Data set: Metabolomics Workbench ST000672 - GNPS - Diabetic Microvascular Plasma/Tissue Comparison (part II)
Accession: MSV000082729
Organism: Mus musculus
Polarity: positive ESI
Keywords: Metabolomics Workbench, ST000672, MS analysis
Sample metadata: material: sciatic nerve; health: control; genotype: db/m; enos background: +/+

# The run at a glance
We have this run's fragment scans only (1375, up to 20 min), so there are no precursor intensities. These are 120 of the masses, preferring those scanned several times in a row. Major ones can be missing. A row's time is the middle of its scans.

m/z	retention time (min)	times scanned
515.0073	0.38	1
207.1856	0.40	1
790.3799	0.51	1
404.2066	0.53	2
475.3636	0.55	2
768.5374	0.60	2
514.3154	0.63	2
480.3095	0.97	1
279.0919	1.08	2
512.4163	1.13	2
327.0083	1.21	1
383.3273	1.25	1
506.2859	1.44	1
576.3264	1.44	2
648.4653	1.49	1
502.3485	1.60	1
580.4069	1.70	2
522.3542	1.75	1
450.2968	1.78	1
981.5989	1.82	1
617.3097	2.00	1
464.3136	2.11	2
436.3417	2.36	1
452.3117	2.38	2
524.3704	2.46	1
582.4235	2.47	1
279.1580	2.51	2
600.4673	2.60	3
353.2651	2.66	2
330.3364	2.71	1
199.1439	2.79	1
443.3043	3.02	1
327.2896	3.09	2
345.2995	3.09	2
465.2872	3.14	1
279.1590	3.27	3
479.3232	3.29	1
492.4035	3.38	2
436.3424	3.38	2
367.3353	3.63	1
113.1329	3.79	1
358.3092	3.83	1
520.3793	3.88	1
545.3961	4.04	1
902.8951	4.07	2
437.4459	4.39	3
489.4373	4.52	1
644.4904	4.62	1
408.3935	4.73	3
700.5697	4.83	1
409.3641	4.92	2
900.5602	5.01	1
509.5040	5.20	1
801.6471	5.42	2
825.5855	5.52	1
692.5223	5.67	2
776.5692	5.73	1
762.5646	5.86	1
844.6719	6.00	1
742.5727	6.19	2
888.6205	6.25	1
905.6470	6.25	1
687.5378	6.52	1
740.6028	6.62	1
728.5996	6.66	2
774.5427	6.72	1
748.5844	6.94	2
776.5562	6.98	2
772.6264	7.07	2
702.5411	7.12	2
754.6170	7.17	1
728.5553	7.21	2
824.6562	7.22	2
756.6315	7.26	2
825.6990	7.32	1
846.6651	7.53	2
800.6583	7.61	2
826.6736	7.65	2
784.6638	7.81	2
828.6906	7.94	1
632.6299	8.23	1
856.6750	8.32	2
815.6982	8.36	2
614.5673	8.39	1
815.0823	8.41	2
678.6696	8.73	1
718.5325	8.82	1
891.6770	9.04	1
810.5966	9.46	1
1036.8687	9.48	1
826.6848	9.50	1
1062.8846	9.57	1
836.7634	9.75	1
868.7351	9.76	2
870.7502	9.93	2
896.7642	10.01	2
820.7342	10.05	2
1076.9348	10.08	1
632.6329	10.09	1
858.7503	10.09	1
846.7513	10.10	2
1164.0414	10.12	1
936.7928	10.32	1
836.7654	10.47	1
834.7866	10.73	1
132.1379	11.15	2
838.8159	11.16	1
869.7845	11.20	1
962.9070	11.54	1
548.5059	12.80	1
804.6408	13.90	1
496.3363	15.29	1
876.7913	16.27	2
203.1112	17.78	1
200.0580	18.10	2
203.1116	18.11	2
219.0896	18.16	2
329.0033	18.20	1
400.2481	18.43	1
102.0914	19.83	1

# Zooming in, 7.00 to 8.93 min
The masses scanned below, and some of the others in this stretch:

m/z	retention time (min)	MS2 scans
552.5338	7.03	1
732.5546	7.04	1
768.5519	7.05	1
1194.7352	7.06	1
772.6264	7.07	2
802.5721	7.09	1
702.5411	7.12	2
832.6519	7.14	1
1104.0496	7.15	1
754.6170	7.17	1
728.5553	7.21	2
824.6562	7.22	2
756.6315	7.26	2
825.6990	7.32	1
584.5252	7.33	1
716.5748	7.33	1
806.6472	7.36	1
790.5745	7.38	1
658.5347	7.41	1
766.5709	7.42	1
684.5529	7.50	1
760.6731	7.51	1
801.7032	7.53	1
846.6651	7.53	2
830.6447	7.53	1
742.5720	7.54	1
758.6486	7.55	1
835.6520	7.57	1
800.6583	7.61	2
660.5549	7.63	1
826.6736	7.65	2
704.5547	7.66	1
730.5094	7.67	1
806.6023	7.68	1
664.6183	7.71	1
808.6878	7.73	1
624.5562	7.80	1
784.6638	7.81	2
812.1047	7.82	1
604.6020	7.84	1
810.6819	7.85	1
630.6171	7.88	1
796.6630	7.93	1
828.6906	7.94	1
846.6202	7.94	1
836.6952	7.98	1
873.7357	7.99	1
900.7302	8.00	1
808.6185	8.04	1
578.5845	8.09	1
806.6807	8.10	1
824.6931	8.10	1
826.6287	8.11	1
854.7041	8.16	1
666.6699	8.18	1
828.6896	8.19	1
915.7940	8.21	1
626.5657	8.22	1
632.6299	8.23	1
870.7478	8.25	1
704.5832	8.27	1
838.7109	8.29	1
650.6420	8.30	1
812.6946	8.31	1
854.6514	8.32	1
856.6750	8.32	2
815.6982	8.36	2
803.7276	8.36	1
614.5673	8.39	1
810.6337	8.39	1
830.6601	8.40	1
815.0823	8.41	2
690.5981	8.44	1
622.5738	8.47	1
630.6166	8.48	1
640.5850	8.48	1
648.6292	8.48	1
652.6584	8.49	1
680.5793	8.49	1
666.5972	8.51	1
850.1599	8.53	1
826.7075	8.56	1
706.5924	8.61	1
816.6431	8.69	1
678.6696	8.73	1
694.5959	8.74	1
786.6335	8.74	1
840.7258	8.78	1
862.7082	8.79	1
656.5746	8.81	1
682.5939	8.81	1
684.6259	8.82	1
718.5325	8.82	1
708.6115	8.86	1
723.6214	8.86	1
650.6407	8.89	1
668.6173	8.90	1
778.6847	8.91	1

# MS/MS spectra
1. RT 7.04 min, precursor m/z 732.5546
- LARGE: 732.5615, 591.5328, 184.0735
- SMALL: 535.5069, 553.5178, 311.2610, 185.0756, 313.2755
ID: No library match. Tentative formulas, best first: C47H74NO5+, score 0.20.

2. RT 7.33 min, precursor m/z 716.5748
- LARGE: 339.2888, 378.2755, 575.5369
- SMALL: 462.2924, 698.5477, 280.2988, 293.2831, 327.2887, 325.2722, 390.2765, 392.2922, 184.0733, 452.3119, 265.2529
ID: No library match. Tentative formulas, best first: C44H78NO6+, score 0.13.

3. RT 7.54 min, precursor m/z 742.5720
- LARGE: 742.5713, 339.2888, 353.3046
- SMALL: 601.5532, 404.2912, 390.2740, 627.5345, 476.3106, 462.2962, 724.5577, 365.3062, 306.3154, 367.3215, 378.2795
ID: Assigned ions: 627.5345 C41H71O4+, 601.5532 C40H73O3+, 404.2912 C21H43NO4P+, 390.2740 C20H41NO4P+, 353.3046 C22H41O3+, 339.2888 C21H39O3+. Likely formula C42H80NO7P ([M+H]+, ion C42H81NO7P+). Likely class: Glycerophospholipids.

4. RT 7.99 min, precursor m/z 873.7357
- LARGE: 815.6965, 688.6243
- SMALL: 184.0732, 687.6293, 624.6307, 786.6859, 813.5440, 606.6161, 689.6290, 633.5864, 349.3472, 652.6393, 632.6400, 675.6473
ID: Fragments: 815.6965 C47H96N2O6P+, 624.6307 C40H82NO3+, 184.0732 C5H15NO4P+. A weak lead: PC O-42:2, C50H98NO7P, [M+NH4]+.

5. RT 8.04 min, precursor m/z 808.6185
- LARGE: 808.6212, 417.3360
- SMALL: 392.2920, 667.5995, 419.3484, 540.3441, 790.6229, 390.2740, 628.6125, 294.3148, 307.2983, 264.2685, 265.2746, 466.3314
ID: Fragments: 667.5995 C45H79O3+, 540.3441 C29H51NO6P+, 417.3360 C27H45O3+. Likely formula C47H86NO7P ([M+H]+, ion C47H87NO7P+).

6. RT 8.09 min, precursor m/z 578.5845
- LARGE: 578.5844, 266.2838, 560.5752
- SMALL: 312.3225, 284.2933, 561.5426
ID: Peaks explained: 560.5752 C38H74NO+, 284.2933 C18H38NO+, 266.2838 C18H36N+. The ion is C38H76NO2+.

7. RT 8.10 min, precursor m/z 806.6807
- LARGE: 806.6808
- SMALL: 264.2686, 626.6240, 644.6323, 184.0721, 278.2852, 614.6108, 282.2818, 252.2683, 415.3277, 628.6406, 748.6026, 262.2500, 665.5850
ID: Peaks explained: 644.6323 C43H82NO2+, 626.6240 C43H80NO+, 264.2686 C18H34N+. Likely formula C49H93NO8 ([M+H-H2O]+, ion C49H92NO7+).

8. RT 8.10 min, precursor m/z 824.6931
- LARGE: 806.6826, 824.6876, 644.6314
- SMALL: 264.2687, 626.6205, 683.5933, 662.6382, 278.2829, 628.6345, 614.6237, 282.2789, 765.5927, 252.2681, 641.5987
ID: Comes out with scan 7, and together they fit one molecule, C49H93NO8, as [M+H-H2O]+ there and [M+H]+ here. Fragment formulas: 806.6826 C49H92NO7+, 644.6314 C43H82NO2+, 264.2687 C18H34N+. Lipid HexCer 43:2;O2 (C49H93NO8, [M+H]+); chains and positions are not fixed.

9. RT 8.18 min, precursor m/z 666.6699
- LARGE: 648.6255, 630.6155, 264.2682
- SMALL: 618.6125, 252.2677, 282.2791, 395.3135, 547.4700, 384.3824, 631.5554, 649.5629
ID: Reads as inorganic or metal-containing ion.

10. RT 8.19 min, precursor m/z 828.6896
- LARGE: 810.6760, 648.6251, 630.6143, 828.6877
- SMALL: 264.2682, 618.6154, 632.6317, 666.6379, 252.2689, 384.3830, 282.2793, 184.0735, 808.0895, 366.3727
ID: Assigned ions: 810.6760 C48H92NO8+, 648.6251 C42H82NO3+, 630.6143 C42H80NO2+. The ion is C48H94NO9+.

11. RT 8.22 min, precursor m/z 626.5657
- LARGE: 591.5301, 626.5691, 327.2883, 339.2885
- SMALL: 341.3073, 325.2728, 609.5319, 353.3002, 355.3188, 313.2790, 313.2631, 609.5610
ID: Assigned ions: 339.2885 C21H39O3+, 327.2883 C20H39O3+, 325.2728 C20H37O3+. [M+NH4]+ of DG 35:1, C38H72O5 (rule-based lipid annotation).

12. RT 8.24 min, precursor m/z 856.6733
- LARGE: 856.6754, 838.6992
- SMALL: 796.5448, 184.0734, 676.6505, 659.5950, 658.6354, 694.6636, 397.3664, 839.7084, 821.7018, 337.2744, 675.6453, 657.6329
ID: Tentative composition C49H95NO8P+. A better scan would help confirm this.

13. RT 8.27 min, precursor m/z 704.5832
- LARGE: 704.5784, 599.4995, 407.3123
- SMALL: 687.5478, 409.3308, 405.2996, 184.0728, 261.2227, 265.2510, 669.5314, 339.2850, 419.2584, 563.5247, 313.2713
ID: Likely formula C43H74O6 ([M+NH4]+, ion C43H78NO6+). Likely class: Glycerolipids.

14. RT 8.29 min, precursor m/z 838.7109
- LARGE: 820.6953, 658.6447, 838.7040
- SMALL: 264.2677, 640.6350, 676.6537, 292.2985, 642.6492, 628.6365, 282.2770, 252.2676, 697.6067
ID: Assigned product ions: 658.6447 C44H84NO2+, 292.2985 C20H38N+, 264.2677 C18H34N+. The ion is C50H96NO8+.

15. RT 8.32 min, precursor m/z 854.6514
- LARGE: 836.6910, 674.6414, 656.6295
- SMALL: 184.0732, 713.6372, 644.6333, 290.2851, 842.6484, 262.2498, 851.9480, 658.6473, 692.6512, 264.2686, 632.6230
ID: Tentative composition C52H88NO8+. This ion alone may not settle the call.

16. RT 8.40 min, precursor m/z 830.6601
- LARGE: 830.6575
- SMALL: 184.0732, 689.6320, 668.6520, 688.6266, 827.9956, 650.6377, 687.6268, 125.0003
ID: Assigned product ions: 688.6266 C44H82NO4+, 668.6520 C42H86NO4+, 184.0732 C5H15NO4P+. [M+H]+ of PC 39:1, C47H92NO8P (rule-based lipid annotation).

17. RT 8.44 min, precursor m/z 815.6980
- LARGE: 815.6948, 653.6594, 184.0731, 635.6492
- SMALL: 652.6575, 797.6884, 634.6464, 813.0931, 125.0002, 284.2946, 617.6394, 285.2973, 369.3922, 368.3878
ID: Assigned product ions: 652.6575 C42H86NO3+, 184.0731 C5H15NO4P+. Level 3: SM 42:1;O2 | C47H95N2O6P | [M+H]+.

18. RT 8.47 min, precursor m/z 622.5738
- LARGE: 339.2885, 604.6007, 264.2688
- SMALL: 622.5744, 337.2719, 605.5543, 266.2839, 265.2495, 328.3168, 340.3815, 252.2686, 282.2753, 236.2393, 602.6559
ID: Peaks explained: 339.2885 C21H39O3+, 337.2719 C21H37O3+, 264.2688 C18H34N+. The ion is C39H76NO4+.

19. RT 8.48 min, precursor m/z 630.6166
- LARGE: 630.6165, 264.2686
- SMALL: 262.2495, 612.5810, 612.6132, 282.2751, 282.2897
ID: The ion is C42H80NO2+. Likely class: Sphingolipids.

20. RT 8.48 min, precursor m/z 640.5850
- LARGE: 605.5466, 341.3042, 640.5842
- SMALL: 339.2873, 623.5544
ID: Fragment formulas: 605.5466 C39H73O4+, 341.3042 C21H41O3+, 339.2873 C21H39O3+. Likely formula C39H74O5 ([M+NH4]+, ion C39H78NO5+).

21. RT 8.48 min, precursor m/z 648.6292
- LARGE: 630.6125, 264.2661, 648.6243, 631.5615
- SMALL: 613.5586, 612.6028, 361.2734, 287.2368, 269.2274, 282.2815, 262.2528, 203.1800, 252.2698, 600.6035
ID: Fragment formulas: 287.2368 C20H31O+, 269.2274 C20H29+. Lipid: Cer 18:1;O2/24:1 (C42H81NO3, [M+H]+). Double-bond positions are not determined.

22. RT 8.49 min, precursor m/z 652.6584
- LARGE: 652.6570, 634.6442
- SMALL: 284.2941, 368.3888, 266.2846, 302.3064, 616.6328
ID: Assigned ions: 368.3888 C24H50NO+, 284.2941 C18H38NO+, 266.2846 C18H36N+. C42H86NO3+ fits the precursor's mass; [M+H]+ of C42H85NO3. Structure not assigned.

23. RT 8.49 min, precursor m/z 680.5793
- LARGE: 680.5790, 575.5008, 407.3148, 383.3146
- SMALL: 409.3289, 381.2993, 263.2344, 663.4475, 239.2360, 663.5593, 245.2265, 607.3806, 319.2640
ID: Peaks explained: 575.5008 C37H67O4+, 409.3289 C25H45O4+, 407.3148 C25H43O4+, 383.3146 C23H43O4+, 381.2993 C23H41O4+. Likely formula C41H74O6 ([M+NH4]+, ion C41H78NO6+).

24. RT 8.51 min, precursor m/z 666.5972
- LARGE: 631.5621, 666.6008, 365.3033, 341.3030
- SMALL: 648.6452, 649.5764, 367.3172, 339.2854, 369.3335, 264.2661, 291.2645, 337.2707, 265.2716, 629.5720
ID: Peaks explained: 631.5621 C41H75O4+, 365.3033 C23H41O3+. Lipid: DG 18:0_20:2 (C41H76O5, [M+NH4]+).

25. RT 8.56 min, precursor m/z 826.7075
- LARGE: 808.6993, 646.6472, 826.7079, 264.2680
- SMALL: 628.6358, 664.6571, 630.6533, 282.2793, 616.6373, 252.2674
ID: Assigned product ions: 808.6993 C49H94NO7+, 646.6472 C43H84NO2+. Likely formula C49H95NO8 ([M+H]+, ion C49H96NO8+).

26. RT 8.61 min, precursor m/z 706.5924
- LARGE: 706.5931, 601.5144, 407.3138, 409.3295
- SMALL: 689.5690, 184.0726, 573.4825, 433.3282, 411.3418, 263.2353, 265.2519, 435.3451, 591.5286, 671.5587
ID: Assigned product ions: 601.5144 C39H69O4+, 409.3295 C25H45O4+, 407.3138 C25H43O4+. Level 3: TG 40:3 | C43H76O6 | [M+NH4]+.

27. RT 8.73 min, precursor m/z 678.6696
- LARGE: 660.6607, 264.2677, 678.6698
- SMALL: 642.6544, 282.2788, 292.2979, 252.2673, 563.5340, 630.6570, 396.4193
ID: Fragments: 660.6607 C44H86NO2+, 264.2677 C18H34N+. Cer 18:1;O2/26:0, C44H87NO3, [M+H]+; ceramide by its class-specific fragments. Double-bond positions are not determined.

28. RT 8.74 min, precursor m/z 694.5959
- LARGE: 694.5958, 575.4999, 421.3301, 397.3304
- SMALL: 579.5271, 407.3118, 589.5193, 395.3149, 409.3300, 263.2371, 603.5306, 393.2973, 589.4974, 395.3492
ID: Fragments: 589.5193 C38H69O4+, 575.4999 C37H67O4+, 421.3301 C26H45O4+, 397.3304 C24H45O4+. Likely formula C42H76O6 ([M+NH4]+, ion C42H80NO6+).

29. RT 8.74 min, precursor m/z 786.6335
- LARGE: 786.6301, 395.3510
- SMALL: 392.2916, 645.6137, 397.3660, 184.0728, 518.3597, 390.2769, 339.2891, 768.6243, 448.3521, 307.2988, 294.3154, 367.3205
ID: Assigned product ions: 395.3510 C25H47O3+, 392.2916 C20H43NO4P+. Formula only (level 4): ion C45H89NO7P+; adduct uncertain.

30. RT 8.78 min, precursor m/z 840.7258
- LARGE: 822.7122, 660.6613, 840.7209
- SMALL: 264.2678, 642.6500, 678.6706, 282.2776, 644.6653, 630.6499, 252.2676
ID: Fragment formulas: 822.7122 C50H96NO7+, 660.6613 C44H86NO2+. Likely formula C50H97NO8 ([M+H]+, ion C50H98NO8+). Likely class: Sphingolipids.

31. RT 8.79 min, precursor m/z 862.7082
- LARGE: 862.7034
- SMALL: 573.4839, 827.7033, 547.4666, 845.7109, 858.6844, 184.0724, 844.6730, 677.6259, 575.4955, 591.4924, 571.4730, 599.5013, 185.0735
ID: Elutes with scan 30, and together they fit one molecule, C50H97NO8, as [M+H]+ there and [M+Na]+ here. Probably HexCer 44:1;O2, C50H97NO8, as [M+Na]+. This ion alone may not settle the call.

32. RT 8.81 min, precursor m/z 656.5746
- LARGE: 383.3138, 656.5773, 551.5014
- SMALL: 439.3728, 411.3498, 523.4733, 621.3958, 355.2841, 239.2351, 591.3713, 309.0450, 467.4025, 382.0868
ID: Peaks explained: 551.5014 C35H67O4+, 383.3138 C23H43O4+. Likely formula C39H74O6 ([M+NH4]+, ion C39H78NO6+).

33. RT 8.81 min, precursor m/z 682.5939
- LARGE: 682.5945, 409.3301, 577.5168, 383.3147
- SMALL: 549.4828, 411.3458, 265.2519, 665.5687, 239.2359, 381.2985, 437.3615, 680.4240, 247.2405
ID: triacylglycerol; TG 38:1; C41H76O6; [M+NH4]+.

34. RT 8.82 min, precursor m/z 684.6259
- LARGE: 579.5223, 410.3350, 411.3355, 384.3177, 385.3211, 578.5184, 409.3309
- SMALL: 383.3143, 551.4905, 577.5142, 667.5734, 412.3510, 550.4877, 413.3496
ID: Tentative composition C43H83NNaO3+. This ion alone may not settle the call. Much of the strong signal is not assigned to this ion.

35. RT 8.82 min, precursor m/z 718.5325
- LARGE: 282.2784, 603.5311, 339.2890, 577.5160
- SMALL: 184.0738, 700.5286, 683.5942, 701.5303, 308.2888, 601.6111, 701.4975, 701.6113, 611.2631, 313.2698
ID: Fragments: 577.5160 C37H69O4+, 339.2890 C21H39O3+, 282.2784 C18H36NO+. The ion is C39H77NO8P+.

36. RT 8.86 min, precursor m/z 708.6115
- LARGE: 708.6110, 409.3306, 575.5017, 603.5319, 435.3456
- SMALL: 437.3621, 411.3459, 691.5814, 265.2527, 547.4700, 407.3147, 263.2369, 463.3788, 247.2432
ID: Assigned product ions: 603.5319 C39H71O4+, 575.5017 C37H67O4+, 409.3306 C25H45O4+. [M+NH4]+ of TG 40:2, C43H78O6 (rule-based lipid annotation).

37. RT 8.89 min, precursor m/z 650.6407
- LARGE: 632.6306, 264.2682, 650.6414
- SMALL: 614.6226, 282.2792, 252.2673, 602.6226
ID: Cer 18:1;O2/24:0, C42H83NO3, [M+H]+; ceramide by its class-specific fragments.

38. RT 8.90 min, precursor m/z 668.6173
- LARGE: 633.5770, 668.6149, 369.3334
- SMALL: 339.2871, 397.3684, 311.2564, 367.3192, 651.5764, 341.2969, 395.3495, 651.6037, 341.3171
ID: Assigned ions: 633.5770 C41H77O4+, 397.3684 C25H49O3+, 367.3192 C23H43O3+, 339.2871 C21H39O3+, 311.2564 C19H35O3+. DG 38:1, C41H78O5, [M+NH4]+; diacylglycerol by its class-specific fragments. Sum composition; the individual chains are not resolved.

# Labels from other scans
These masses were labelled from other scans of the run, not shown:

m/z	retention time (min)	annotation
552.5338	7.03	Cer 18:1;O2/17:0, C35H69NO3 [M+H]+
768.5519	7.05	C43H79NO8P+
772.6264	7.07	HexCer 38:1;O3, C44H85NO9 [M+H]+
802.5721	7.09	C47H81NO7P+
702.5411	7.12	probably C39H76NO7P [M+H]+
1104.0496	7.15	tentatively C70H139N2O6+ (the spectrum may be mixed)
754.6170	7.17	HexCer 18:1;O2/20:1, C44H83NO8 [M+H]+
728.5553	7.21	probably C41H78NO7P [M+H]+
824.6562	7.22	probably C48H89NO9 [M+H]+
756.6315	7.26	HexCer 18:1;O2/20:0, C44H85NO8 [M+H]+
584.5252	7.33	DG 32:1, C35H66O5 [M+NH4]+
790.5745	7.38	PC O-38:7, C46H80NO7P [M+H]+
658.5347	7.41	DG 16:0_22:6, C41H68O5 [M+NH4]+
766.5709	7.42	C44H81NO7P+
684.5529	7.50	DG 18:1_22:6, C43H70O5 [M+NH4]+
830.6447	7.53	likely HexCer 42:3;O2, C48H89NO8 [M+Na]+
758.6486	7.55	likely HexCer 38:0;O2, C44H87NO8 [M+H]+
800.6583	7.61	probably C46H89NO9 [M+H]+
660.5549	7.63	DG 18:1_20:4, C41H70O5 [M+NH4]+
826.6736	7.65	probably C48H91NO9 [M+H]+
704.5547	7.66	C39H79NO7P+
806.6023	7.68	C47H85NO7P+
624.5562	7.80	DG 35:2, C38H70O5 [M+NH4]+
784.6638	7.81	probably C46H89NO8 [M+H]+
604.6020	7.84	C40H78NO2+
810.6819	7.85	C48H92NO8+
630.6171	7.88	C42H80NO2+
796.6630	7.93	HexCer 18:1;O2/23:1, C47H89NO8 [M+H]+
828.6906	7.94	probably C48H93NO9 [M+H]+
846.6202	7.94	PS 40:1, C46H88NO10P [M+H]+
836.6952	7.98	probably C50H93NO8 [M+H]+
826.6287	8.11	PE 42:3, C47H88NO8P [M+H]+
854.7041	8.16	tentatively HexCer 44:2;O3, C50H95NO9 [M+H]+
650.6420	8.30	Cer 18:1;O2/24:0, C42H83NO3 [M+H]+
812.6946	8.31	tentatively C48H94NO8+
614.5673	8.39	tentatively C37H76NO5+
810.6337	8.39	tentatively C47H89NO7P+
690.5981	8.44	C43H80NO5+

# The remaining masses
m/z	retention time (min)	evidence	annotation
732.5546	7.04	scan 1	no label
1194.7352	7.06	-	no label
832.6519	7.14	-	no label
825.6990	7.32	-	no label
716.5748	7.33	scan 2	no label
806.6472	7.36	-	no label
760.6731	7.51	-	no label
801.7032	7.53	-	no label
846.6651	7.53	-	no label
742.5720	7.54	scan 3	probably C42H80NO7P [M+H]+
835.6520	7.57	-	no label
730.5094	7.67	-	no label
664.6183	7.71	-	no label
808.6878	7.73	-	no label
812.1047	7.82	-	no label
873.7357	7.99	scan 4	tentatively PC O-42:2, C50H98NO7P [M+NH4]+
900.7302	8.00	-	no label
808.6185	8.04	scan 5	probably C47H86NO7P [M+H]+
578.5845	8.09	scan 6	C38H76NO2+
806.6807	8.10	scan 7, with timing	probably [M+H-H2O]+ of the molecule that gives 824.6931 (HexCer 43:2;O2)
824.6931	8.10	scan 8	HexCer 43:2;O2, C49H93NO8 [M+H]+
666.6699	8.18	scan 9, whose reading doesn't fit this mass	no label
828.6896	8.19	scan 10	C48H94NO9+
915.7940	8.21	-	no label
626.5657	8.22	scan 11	DG 35:1, C38H72O5 [M+NH4]+
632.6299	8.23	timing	probably [M+H-H2O]+ of the molecule that gives 650.6420 (Cer 18:1;O2/24:0)
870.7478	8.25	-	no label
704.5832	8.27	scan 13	probably C43H74O6 [M+NH4]+
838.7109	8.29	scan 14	probably C50H96NO8+
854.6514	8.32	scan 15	tentatively C52H88NO8+
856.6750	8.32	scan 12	tentatively C49H95NO8P+
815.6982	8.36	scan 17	SM 42:1;O2, C47H95N2O6P [M+H]+
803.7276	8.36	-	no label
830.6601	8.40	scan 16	PC 39:1, C47H92NO8P [M+H]+
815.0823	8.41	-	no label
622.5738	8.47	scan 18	C39H76NO4+
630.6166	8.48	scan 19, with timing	probably [M+H-H2O]+ of the molecule that gives 648.6292 (Cer 18:1;O2/24:1)
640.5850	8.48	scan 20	probably C39H74O5 [M+NH4]+
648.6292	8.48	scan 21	Cer 18:1;O2/24:1, C42H81NO3 [M+H]+
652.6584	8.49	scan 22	probably C42H85NO3 [M+H]+
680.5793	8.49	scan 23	probably C41H74O6 [M+NH4]+
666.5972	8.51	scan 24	DG 18:0_20:2, C41H76O5 [M+NH4]+
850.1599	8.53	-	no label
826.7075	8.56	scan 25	probably C49H95NO8 [M+H]+
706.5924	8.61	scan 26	TG 40:3, C43H76O6 [M+NH4]+
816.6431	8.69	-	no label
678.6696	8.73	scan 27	Cer 18:1;O2/26:0, C44H87NO3 [M+H]+
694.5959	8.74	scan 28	probably C42H76O6 [M+NH4]+
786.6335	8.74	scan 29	C45H89NO7P+
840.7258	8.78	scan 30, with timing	probably [M+H]+ of the molecule that gives 862.7082 (likely HexCer 44:1;O2)
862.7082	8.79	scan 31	likely HexCer 44:1;O2, C50H97NO8 [M+Na]+
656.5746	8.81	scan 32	probably C39H74O6 [M+NH4]+
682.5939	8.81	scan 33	TG 38:1, C41H76O6 [M+NH4]+
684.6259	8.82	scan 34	tentatively C43H83NNaO3+ (the spectrum may be mixed)
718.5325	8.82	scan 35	C39H77NO8P+
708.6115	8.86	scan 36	TG 40:2, C43H78O6 [M+NH4]+
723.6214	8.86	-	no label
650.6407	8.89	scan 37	Cer 18:1;O2/24:0, C42H83NO3 [M+H]+
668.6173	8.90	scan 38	DG 38:1, C41H78O5 [M+NH4]+
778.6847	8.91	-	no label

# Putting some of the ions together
- At 8.10 min, 2 masses probably come from one molecule, HexCer 43:2;O2 (C49H93NO8): 824.6931 [M+H]+ and 806.6807 [M+H-H2O]+.
- At 8.30 min, 2 masses probably come from one molecule, Cer 18:1;O2/24:0 (C42H83NO3): 650.6420 [M+H]+ and 632.6299 [M+H-H2O]+.
- At 8.48 min, 2 masses probably come from one molecule, Cer 18:1;O2/24:1 (C42H81NO3): 648.6292 [M+H]+ and 630.6166 [M+H-H2O]+.
- At 8.79 min, 2 masses probably come from one molecule, likely HexCer 44:1;O2 (C50H97NO8): 862.7082 [M+Na]+ and 840.7258 [M+H]+.